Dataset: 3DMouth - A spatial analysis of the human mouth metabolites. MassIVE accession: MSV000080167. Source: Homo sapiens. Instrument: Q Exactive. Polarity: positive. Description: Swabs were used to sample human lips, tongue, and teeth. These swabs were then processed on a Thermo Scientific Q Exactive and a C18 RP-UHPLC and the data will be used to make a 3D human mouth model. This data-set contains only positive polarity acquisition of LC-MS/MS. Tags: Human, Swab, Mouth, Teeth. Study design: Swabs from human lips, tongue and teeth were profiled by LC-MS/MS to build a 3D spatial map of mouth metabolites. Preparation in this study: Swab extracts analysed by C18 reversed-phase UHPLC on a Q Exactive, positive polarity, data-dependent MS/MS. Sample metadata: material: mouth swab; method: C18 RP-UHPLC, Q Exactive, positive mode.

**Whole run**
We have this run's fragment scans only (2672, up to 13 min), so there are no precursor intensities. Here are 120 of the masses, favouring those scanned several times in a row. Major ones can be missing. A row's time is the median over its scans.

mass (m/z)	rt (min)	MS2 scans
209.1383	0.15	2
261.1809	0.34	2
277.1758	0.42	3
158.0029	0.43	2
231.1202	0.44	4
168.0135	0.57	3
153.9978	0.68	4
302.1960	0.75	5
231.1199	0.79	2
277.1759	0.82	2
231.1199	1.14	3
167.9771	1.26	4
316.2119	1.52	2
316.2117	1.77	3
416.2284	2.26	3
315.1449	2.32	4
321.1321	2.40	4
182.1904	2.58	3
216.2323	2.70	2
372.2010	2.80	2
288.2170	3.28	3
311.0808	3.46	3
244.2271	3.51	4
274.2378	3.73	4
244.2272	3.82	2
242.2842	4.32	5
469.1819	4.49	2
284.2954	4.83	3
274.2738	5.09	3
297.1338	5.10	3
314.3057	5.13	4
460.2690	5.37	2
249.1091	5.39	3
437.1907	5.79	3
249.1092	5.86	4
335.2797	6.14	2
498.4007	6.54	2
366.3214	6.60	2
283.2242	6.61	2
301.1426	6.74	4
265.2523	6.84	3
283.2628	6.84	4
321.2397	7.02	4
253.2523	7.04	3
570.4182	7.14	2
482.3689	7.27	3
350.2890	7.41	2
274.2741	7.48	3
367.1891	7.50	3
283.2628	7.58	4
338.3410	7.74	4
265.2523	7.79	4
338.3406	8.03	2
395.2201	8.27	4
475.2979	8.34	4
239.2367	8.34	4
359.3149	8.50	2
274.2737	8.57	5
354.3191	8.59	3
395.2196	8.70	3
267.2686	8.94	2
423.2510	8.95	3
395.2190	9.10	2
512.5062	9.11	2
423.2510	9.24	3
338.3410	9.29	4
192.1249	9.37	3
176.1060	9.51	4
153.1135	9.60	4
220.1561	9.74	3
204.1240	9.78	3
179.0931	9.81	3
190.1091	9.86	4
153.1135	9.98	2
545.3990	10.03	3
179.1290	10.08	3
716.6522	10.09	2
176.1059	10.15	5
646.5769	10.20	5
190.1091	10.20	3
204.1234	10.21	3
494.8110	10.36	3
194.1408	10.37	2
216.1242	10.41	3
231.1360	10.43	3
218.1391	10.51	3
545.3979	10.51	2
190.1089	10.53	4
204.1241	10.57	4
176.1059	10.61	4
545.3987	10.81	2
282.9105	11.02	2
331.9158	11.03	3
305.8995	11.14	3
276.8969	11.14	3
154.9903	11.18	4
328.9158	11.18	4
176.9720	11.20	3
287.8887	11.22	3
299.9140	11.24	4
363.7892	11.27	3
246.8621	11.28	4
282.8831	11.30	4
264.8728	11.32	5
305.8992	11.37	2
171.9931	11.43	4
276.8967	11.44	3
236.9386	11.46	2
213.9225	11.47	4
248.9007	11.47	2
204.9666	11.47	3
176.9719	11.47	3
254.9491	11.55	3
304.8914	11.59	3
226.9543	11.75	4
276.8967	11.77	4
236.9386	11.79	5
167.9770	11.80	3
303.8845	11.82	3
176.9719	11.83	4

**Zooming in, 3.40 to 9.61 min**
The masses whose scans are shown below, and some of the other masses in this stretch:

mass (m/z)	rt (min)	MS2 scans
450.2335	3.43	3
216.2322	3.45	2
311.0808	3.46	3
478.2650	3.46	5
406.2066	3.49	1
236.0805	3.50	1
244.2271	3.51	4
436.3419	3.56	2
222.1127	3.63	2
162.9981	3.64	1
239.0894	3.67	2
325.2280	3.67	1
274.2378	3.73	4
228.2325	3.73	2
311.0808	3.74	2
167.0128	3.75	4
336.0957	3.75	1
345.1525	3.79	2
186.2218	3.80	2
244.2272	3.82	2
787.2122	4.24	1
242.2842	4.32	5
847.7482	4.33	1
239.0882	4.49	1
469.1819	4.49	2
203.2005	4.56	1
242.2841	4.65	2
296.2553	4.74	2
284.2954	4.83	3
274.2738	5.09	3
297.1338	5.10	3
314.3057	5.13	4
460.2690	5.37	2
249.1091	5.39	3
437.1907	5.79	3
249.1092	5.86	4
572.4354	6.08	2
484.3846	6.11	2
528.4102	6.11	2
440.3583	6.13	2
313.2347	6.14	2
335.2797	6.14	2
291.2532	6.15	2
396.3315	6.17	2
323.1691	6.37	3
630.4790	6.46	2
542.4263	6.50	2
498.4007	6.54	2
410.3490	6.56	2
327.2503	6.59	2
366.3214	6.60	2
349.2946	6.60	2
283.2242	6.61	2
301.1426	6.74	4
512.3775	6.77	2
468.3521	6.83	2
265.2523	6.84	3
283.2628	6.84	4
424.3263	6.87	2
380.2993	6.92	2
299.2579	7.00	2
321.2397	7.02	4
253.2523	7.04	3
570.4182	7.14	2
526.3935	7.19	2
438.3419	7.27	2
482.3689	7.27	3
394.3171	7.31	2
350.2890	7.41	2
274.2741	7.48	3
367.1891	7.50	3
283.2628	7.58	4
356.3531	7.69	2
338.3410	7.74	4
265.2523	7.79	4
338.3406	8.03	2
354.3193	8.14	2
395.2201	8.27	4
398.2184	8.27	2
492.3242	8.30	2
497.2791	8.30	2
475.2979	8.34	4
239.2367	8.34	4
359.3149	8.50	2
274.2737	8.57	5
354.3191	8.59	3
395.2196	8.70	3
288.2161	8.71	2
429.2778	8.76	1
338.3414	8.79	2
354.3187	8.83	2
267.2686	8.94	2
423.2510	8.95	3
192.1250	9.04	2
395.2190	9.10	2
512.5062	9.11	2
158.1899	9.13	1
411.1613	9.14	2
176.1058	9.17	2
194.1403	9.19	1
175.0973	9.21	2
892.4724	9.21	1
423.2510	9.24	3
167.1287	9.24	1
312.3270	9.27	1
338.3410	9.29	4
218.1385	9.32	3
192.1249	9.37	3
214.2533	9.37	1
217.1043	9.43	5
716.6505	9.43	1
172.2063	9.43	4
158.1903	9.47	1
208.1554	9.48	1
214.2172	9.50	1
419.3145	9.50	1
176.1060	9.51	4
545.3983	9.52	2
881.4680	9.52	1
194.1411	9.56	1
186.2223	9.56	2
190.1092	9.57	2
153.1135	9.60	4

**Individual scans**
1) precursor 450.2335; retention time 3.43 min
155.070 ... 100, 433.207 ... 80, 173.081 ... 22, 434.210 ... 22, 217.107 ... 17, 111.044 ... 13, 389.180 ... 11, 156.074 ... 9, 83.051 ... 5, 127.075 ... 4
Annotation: Ion formula probably C20H36NO10+. This ion alone may not settle the call.
Assigned peaks: 173.081 = C8H13O4+; 111.044 = C6H7O2+; 83.051 = C5H7O+

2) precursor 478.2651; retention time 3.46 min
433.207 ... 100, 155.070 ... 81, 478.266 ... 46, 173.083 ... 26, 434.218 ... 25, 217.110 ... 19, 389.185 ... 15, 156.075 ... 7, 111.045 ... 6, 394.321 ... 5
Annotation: Neutral losses: C2H7N to 433.207. Small ions: 111.045 C6H7O2+. No confident formula. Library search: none.

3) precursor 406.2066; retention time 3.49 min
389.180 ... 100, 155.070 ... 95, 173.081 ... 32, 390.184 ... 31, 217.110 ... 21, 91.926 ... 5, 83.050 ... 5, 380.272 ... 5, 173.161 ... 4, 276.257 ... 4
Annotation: Neutral losses: NH3 to 389.180. No confident formula. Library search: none.

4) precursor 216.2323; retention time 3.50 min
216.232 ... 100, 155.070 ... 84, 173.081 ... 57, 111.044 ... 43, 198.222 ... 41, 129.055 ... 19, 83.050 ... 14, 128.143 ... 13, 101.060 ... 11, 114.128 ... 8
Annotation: Neutral losses: H2O to 198.222. Small ions: 128.143 C8H18N+, 114.128 C7H16N+. No confident formula. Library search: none.

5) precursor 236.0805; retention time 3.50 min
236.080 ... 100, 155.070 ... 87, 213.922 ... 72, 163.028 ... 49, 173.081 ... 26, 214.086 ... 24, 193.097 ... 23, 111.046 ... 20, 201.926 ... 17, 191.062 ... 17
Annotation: No confident formula. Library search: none.

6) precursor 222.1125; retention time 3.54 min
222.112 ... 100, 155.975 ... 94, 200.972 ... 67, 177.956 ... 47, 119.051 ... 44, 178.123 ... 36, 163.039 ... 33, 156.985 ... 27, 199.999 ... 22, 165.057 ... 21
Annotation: Ion formula probably C12H16NO3+. A better scan would help confirm this. Much of the strong signal is not assigned to this ion.

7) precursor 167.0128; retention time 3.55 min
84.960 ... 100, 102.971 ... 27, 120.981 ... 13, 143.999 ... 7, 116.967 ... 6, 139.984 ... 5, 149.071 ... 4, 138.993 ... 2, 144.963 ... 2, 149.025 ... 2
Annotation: Likely inorganic or metal-containing ion.

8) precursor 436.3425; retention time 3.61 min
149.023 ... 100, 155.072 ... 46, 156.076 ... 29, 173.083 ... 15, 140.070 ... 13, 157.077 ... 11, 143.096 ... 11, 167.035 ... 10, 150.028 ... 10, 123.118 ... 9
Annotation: Likely formula C26H42O4 ([M+NH4]+, ion C26H46NO4+). Likely class: Benzene and substituted derivatives. A better scan would help confirm this.
Chance of each structure for C26H42O4 [M+NH4]+: 7% Dinonyl phthalate, CCCCCCCCCOC(=O)c1ccccc1C(=O)OCCCCCCCCC; 3% dinonan-2-yl benzene-1,3-dicarboxylate, CCCCCCCC(C)OC(=O)c1cccc(C(=O)OC(C)CCCCCCC)c1; 90% not listed
Assigned peaks: 167.035 = C8H7O4+; 149.023 = C8H5O3+; 123.118 = C9H15+

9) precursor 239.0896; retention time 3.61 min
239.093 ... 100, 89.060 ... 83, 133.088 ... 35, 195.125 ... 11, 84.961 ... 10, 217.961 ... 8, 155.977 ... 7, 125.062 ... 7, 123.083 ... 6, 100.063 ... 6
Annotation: Small ions: 89.060 C4H9O2+. No confident formula. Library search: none.

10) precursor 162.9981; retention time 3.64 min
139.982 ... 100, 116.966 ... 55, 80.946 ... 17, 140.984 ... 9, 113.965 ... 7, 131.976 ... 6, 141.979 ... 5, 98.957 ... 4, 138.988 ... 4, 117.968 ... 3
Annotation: Likely inorganic or metal-containing ion.

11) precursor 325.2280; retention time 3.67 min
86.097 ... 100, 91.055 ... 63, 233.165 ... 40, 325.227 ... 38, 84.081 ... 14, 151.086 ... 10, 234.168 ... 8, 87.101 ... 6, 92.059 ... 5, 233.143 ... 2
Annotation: Small ions: 91.055 C7H7+, 86.097 C5H12N+, 84.081 C5H10N+. No confident formula. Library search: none.

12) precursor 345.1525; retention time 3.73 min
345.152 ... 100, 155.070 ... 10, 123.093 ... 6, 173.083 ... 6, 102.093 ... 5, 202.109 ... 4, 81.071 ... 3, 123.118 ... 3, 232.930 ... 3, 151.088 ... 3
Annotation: Composition C14H26NaO8+; not identified further. This ion alone may not settle the call.

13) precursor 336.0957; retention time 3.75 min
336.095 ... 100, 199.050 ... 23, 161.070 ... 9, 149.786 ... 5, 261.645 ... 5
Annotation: Likely formula C16H15N3O4 ([M+Na]+, ion C16H15N3NaO4+). A better scan would help confirm this.
Assigned peaks: 336.095 = C16H15N3NaO4+ (precursor); 199.050 = C11H7N2O2+; 161.070 = C7H10N2NaO+

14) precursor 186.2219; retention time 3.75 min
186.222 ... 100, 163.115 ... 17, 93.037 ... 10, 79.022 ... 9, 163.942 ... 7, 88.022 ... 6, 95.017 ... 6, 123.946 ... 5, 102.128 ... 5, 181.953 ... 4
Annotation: Ion formula probably C12H28N+. Possibly formed in the source.

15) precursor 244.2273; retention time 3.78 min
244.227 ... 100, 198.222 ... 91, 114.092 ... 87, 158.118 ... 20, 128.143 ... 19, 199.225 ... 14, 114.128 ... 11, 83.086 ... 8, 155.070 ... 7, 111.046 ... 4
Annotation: Likely formula C14H29NO2 ([M+H]+, ion C14H30NO2+). A better scan would help confirm this.
Assigned peaks: 244.227 = C14H30NO2+ (precursor); 158.118 = C8H16NO2+ loss of C6H14; 128.143 = C8H18N+; 114.128 = C7H16N+; 114.092 = C6H12NO+; 83.086 = C6H11+

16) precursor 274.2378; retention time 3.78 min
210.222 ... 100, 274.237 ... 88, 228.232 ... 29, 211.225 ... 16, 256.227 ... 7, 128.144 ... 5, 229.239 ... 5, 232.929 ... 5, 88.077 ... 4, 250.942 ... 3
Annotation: Neutral losses: CH2O2 to 228.232, CH2O2 + H2O to 210.222. Small ions: 128.144 C8H18N+. No confident formula. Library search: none.

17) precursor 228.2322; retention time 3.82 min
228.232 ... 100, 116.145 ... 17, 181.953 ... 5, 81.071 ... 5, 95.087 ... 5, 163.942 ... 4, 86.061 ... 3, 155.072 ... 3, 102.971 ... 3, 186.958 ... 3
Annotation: Ion formula probably C14H30NO+. A better scan would help confirm this.

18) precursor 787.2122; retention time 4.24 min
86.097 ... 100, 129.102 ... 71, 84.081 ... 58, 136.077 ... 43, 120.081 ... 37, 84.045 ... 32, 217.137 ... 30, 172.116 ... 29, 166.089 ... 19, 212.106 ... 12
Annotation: Small ions: 120.081 C8H10N+, 86.097 C5H12N+, 84.081 C5H10N+, 84.045 C4H6NO+. No confident formula. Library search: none.

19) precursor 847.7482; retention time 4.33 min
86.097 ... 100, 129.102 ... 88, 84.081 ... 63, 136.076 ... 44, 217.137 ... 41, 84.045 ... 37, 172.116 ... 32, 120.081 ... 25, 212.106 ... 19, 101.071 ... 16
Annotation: Small ions: 120.081 C8H10N+, 101.071 C4H9N2O+, 86.097 C5H12N+, 84.081 C5H10N+, 84.045 C4H6NO+. No confident formula. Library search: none.

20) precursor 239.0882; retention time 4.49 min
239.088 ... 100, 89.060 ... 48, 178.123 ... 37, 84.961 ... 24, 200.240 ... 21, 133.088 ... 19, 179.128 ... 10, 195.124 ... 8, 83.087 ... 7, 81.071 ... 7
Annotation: Small ions: 89.060 C4H9O2+, 83.087 C6H11+. No confident formula. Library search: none.

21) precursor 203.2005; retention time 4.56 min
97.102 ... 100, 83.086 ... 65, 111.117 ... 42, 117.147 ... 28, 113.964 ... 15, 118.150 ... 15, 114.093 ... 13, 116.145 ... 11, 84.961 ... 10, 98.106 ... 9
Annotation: Ion formula probably C12H27O2+. This ion alone may not settle the call.
Assigned peaks: 111.117 = C8H15+; 97.102 = C7H13+; 83.086 = C6H11+

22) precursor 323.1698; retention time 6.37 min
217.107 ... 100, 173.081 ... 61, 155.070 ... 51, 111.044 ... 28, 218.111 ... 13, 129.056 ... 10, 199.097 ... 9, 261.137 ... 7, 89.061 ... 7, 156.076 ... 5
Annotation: Composition C14H27O8+; not identified further.

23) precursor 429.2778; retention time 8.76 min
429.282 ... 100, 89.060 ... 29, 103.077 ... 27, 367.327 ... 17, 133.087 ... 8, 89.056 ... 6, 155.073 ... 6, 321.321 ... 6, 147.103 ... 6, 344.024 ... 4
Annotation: Small ions: 147.103 C7H15O3+, 133.087 C6H13O3+, 89.060 C4H9O2+. No confident formula. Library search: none.

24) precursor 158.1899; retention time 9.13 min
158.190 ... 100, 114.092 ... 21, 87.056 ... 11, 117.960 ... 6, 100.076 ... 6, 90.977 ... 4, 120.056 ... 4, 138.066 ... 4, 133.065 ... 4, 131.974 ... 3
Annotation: No confident formula. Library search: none.

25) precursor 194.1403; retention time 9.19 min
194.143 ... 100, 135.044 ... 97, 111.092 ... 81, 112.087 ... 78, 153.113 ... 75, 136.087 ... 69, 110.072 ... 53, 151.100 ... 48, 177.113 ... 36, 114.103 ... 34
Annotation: Neutral losses: NH3 to 177.113. Small ions: 136.087 C7H10N3+, 114.103 C5H12N3+, 112.087 C5H10N3+, 111.092 C6H11N2+, 110.072 C5H8N3+. No confident formula. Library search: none.

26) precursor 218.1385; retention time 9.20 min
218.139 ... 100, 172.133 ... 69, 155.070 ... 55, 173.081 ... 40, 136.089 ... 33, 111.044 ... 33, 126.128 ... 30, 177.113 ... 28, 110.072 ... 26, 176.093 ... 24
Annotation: Ion formula probably C10H20NO4+.
Assigned peaks: 218.139 = C10H20NO4+ (precursor); 177.113 = C8H17O4+ loss of C2H3N; 176.093 = C7H14NO4+ loss of C3H6; 173.081 = C8H13O4+ loss of C2H7N; 172.133 = C9H18NO2+ loss of CH2O2; 136.089 = C9H12O+•; 126.128 = C8H16N+ loss of C2H4O4; 111.044 = C6H7O2+

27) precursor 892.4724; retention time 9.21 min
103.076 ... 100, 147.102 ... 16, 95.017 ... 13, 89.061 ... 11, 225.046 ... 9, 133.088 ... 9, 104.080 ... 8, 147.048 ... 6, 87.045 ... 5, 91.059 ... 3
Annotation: Small ions: 147.102 C7H15O3+, 103.076 C5H11O2+. No confident formula. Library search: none.

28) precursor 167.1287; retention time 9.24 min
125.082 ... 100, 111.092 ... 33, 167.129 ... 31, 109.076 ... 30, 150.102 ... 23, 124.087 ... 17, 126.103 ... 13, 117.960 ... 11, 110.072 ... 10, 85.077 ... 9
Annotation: Likely formula C8H14N4 ([M+H]+, ion C8H15N4+).
Assigned peaks: 167.129 = C8H15N4+ (precursor); 150.102 = C8H12N3+ loss of NH3; 126.103 = C6H12N3+ loss of C2H3N; 125.082 = C5H9N4+ loss of C3H6; 124.087 = C6H10N3+ loss of C2H5N; 111.092 = C6H11N2+ loss of C2H4N2; 110.072 = C5H8N3+ loss of C3H7N; 109.076 = C6H9N2+ loss of C2H6N2; 85.077 = C4H9N2+ loss of C4H6N2

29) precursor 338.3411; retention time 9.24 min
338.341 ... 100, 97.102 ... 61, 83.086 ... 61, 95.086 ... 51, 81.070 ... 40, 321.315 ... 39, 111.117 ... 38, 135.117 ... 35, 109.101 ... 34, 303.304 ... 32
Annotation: Neutral losses: NH3 to 321.315, H2O + NH3 to 303.304. Small ions: 135.117 C10H15+, 111.117 C8H15+, 109.101 C8H13+, 97.102 C7H13+, 95.086 C7H11+, 83.086 C6H11+, 81.070 C6H9+. No confident formula. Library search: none.

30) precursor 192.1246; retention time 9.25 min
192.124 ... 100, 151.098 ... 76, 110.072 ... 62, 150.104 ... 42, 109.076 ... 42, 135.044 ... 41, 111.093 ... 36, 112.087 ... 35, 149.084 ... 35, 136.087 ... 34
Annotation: Composition C9H14N5+; not identified further.
Assigned peaks: 192.124 = C9H14N5+ (precursor); 136.087 = C7H10N3+ loss of C2H4N2; 112.087 = C5H10N3+ loss of C4H4N2; 111.093 = C6H11N2+ loss of C3H3N3; 110.072 = C5H8N3+ loss of C4H6N2; 109.076 = C6H9N2+ loss of C3H5N3

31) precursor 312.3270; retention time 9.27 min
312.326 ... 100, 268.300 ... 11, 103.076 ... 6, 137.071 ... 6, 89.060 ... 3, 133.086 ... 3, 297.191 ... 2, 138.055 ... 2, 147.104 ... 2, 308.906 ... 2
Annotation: Ion formula probably C20H42NO+. This spectrum alone may not be enough to confirm it.

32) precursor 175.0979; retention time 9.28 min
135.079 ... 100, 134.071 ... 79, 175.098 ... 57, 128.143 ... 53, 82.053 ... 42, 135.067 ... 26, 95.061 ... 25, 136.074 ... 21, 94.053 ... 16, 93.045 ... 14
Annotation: Ion formula probably C9H11N4+. A better scan would help confirm this.
Assigned peaks: 175.098 = C9H11N4+ (precursor); 135.079 = C7H9N3+•; 135.067 = C6H7N4+ loss of C3H4; 134.071 = C7H8N3+ loss of C2H3N; 95.061 = C5H7N2+ loss of C4H4N2; 94.053 = C5H6N2+•; 93.045 = C5H5N2+ loss of C4H6N2

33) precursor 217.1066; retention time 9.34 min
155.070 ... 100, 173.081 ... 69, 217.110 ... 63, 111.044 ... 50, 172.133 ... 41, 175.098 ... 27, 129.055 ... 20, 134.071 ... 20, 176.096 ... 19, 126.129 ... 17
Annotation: Small ions: 134.071 C7H8N3+. No confident formula. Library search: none.

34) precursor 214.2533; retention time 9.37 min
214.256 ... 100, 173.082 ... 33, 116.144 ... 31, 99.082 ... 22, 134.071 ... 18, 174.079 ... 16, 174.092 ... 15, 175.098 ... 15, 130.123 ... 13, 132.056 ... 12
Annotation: Small ions: 116.144 C7H18N+. No confident formula. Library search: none.

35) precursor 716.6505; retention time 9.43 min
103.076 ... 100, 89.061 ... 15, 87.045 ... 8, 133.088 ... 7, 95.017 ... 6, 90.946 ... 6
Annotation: Small ions: 103.076 C5H11O2+, 89.061 C4H9O2+, 87.045 C4H7O2+. Ranked ion formulas (unconfirmed): C46H87NO2P+ 0.11. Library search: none.

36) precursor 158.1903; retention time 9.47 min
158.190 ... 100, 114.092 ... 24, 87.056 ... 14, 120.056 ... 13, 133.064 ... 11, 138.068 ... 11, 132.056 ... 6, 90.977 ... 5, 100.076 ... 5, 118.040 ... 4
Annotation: No confident formula. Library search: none.

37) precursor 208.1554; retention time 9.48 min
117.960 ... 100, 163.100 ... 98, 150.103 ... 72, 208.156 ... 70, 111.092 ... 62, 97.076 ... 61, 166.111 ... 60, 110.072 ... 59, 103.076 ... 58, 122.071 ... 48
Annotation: Ion formula probably C10H18N5+. A better scan would help confirm this.

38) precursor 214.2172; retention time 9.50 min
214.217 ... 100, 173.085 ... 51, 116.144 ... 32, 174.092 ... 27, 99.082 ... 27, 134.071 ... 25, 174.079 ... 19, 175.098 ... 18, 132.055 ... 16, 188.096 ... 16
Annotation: Likely formula C13H27NO ([M+H]+, ion C13H28NO+).

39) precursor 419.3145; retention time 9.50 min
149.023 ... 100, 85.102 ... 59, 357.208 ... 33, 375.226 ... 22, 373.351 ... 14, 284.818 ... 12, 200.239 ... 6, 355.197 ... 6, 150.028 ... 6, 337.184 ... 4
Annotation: [M+H]+ of C26H42O4; a weak lead is Diisononyl phthalate, CC(C)CCCCCCOC(=O)c1ccccc1C(=O)OCCCCCCC(C)C or something close to it. Likely class: Benzene and substituted derivatives.
Assigned peaks: 149.023 = C8H5O3+; 85.102 = C6H13+

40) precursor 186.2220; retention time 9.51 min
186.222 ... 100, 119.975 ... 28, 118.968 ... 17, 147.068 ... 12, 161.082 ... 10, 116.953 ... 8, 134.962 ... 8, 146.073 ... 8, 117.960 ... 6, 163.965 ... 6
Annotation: Ion formula probably C12H28N+.

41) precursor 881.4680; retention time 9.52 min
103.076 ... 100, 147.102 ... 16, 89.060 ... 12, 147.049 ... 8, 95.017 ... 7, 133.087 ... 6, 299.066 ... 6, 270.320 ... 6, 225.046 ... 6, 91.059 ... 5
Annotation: Small ions: 103.076 C5H11O2+, 89.060 C4H9O2+. No confident formula. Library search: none.

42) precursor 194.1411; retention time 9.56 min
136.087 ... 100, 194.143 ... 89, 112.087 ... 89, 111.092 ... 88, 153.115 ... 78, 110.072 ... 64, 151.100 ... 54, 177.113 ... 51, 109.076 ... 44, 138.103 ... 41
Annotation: Ranked ion formulas (unconfirmed): C9H16N5+ 0.62. The first would be C9H15N5 as [M+H]+. If C9H16N5+: peaks explained: 138.103 C7H12N3+, 136.087 C7H10N3+, 112.087 C5H10N3+, 111.092 C6H11N2+, 110.072 C5H8N3+, 109.076 C6H9N2+. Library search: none.

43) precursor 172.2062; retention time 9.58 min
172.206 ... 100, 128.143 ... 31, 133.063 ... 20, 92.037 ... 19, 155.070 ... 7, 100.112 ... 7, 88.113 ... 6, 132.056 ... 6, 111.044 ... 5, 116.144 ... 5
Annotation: Ion formula probably C11H26N+. This spectrum alone may not be enough to confirm it.

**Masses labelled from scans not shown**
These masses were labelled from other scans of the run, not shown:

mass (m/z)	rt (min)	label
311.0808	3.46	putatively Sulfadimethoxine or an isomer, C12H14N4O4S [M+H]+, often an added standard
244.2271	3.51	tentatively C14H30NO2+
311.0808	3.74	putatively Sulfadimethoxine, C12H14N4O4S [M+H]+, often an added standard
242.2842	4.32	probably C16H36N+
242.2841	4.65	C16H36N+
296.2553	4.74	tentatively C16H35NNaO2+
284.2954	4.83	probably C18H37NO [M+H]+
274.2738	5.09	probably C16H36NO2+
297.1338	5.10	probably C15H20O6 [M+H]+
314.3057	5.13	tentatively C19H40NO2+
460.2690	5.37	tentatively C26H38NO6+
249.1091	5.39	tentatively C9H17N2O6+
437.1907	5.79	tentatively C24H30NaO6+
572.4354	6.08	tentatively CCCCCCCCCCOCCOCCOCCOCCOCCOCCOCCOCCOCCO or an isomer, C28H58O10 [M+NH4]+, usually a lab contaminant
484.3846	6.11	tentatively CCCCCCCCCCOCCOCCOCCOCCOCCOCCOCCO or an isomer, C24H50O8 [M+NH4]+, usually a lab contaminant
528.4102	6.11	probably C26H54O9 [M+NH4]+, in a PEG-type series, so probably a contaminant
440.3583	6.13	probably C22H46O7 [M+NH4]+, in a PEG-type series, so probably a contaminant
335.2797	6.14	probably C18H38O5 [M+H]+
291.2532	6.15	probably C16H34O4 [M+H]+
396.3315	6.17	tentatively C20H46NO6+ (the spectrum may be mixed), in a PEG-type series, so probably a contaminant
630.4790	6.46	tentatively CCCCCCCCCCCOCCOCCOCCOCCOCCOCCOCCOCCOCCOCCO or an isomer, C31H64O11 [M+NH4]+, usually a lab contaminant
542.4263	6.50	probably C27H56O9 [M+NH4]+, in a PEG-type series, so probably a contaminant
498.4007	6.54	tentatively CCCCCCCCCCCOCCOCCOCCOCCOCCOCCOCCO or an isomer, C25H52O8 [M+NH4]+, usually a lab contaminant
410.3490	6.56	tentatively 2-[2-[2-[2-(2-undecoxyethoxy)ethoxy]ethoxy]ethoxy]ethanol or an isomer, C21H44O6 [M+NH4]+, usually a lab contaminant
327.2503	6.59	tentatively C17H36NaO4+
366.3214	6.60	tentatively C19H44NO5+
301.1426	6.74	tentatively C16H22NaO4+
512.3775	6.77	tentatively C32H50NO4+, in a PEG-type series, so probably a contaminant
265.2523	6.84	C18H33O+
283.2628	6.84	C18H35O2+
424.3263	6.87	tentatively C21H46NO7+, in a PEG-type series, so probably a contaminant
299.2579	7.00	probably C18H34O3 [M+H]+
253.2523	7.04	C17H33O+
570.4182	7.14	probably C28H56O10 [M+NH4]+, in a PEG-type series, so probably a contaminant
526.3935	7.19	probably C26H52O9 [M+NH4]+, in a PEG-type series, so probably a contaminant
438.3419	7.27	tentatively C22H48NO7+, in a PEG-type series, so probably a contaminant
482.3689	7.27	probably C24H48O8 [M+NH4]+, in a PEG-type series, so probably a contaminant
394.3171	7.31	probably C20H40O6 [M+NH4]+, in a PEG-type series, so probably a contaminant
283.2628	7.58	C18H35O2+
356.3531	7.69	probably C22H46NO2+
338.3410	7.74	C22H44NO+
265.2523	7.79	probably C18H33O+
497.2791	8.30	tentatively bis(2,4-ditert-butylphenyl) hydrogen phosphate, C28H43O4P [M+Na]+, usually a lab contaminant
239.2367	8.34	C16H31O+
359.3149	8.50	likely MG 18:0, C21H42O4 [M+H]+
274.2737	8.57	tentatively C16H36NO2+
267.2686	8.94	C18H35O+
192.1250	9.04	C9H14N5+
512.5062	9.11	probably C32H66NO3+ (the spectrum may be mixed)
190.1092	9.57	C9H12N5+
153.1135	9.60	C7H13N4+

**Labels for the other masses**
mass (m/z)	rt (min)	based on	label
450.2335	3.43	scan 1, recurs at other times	tentatively C20H36NO10+ (perhaps background, or a peak's tail)
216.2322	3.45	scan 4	unknown
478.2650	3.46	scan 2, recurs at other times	unknown (perhaps background, or a peak's tail)
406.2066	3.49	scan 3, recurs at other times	unknown (perhaps background, or a peak's tail)
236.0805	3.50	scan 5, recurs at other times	unknown (perhaps background, or a peak's tail)
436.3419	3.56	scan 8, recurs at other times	probably C26H42O4 [M+NH4]+ (perhaps background, or a peak's tail)
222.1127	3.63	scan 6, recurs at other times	tentatively C12H16NO3+ (the spectrum may be mixed) (perhaps background, or a peak's tail)
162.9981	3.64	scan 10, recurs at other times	probably an inorganic or metal-containing ion (perhaps background, or a peak's tail)
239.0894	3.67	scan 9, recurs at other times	unknown (perhaps background, or a peak's tail)
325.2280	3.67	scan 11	unknown
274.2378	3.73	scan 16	unknown
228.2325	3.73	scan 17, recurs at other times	tentatively C14H30NO+ (perhaps background, or a peak's tail)
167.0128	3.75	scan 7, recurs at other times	probably an inorganic or metal-containing ion (perhaps background, or a peak's tail)
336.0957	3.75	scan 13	probably C16H15N3O4 [M+Na]+
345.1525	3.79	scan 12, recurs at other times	probably C14H26NaO8+ (perhaps background, or a peak's tail)
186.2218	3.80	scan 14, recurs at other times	tentatively C12H28N+ (perhaps background, or a peak's tail)
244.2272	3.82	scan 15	probably C14H29NO2 [M+H]+
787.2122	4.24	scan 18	unknown
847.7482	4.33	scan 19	unknown
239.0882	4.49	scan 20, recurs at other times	unknown (perhaps background, or a peak's tail)
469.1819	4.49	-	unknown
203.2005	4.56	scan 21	tentatively C12H27O2+
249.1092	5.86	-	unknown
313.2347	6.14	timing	probably [M+Na]+ of the molecule that gives 291.2532 (C16H34O4)
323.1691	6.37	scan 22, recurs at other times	probably C14H27O8+ (perhaps background, or a peak's tail)
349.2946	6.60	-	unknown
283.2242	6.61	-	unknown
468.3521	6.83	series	likely a PEG-type polymer or detergent, in a series 44.026 Da apart in neutral mass
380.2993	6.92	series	likely a PEG-type polymer or detergent, in a series 44.026 Da apart in neutral mass
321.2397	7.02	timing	probably [M+Na]+ of the molecule that gives 299.2579 (C18H34O3)
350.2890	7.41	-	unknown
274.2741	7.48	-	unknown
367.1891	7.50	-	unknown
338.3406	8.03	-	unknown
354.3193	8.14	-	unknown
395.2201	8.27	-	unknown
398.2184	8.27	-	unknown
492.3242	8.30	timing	probably [M+NH4]+ of the molecule that gives 497.2791 (C28H43O4P), usually a lab contaminant
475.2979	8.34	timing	probably [M+H]+ of the molecule that gives 497.2791 (C28H43O4P), usually a lab contaminant
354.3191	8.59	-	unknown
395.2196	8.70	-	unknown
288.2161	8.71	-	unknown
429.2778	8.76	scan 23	unknown
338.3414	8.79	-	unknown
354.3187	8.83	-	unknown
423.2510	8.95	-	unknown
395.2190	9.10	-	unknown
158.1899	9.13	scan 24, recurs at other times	unknown (perhaps background, or a peak's tail)
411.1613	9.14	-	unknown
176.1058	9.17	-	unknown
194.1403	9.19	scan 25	unknown
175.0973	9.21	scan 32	tentatively C9H11N4+
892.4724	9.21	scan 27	unknown
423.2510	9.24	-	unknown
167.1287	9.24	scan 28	probably C8H14N4 [M+H]+
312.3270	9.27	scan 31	tentatively C20H42NO+
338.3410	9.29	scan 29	unknown
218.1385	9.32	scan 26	tentatively C10H20NO4+
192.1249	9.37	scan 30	C9H14N5+
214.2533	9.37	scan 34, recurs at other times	unknown (perhaps background, or a peak's tail)
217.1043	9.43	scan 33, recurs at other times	unknown (perhaps background, or a peak's tail)
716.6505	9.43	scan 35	unknown
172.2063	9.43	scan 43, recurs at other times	tentatively C11H26N+ (perhaps background, or a peak's tail)
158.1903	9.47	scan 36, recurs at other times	unknown (perhaps background, or a peak's tail)
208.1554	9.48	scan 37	tentatively C10H18N5+
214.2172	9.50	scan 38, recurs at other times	probably C13H27NO [M+H]+ (perhaps background, or a peak's tail)
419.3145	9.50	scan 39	tentatively Diisononyl phthalate or an isomer, C26H42O4 [M+H]+, usually a lab contaminant
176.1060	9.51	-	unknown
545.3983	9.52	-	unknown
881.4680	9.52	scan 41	unknown
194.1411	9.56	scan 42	unknown
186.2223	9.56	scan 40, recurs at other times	tentatively C12H28N+ (perhaps background, or a peak's tail)

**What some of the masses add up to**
- At 6.15 min, 2 masses probably come from one molecule, C16H34O4: 291.2532 [M+H]+ and 313.2347 [M+Na]+.
- At 7.00 min, 2 masses probably come from one molecule, C18H34O3: 299.2579 [M+H]+ and 321.2397 [M+Na]+.
- At 8.30 min, 3 masses probably come from one molecule, tentatively bis(2,4-ditert-butylphenyl) hydrogen phosphate (C28H43O4P), usually a lab contaminant: 497.2791 [M+Na]+, 475.2979 [M+H]+ and 492.3242 [M+NH4]+.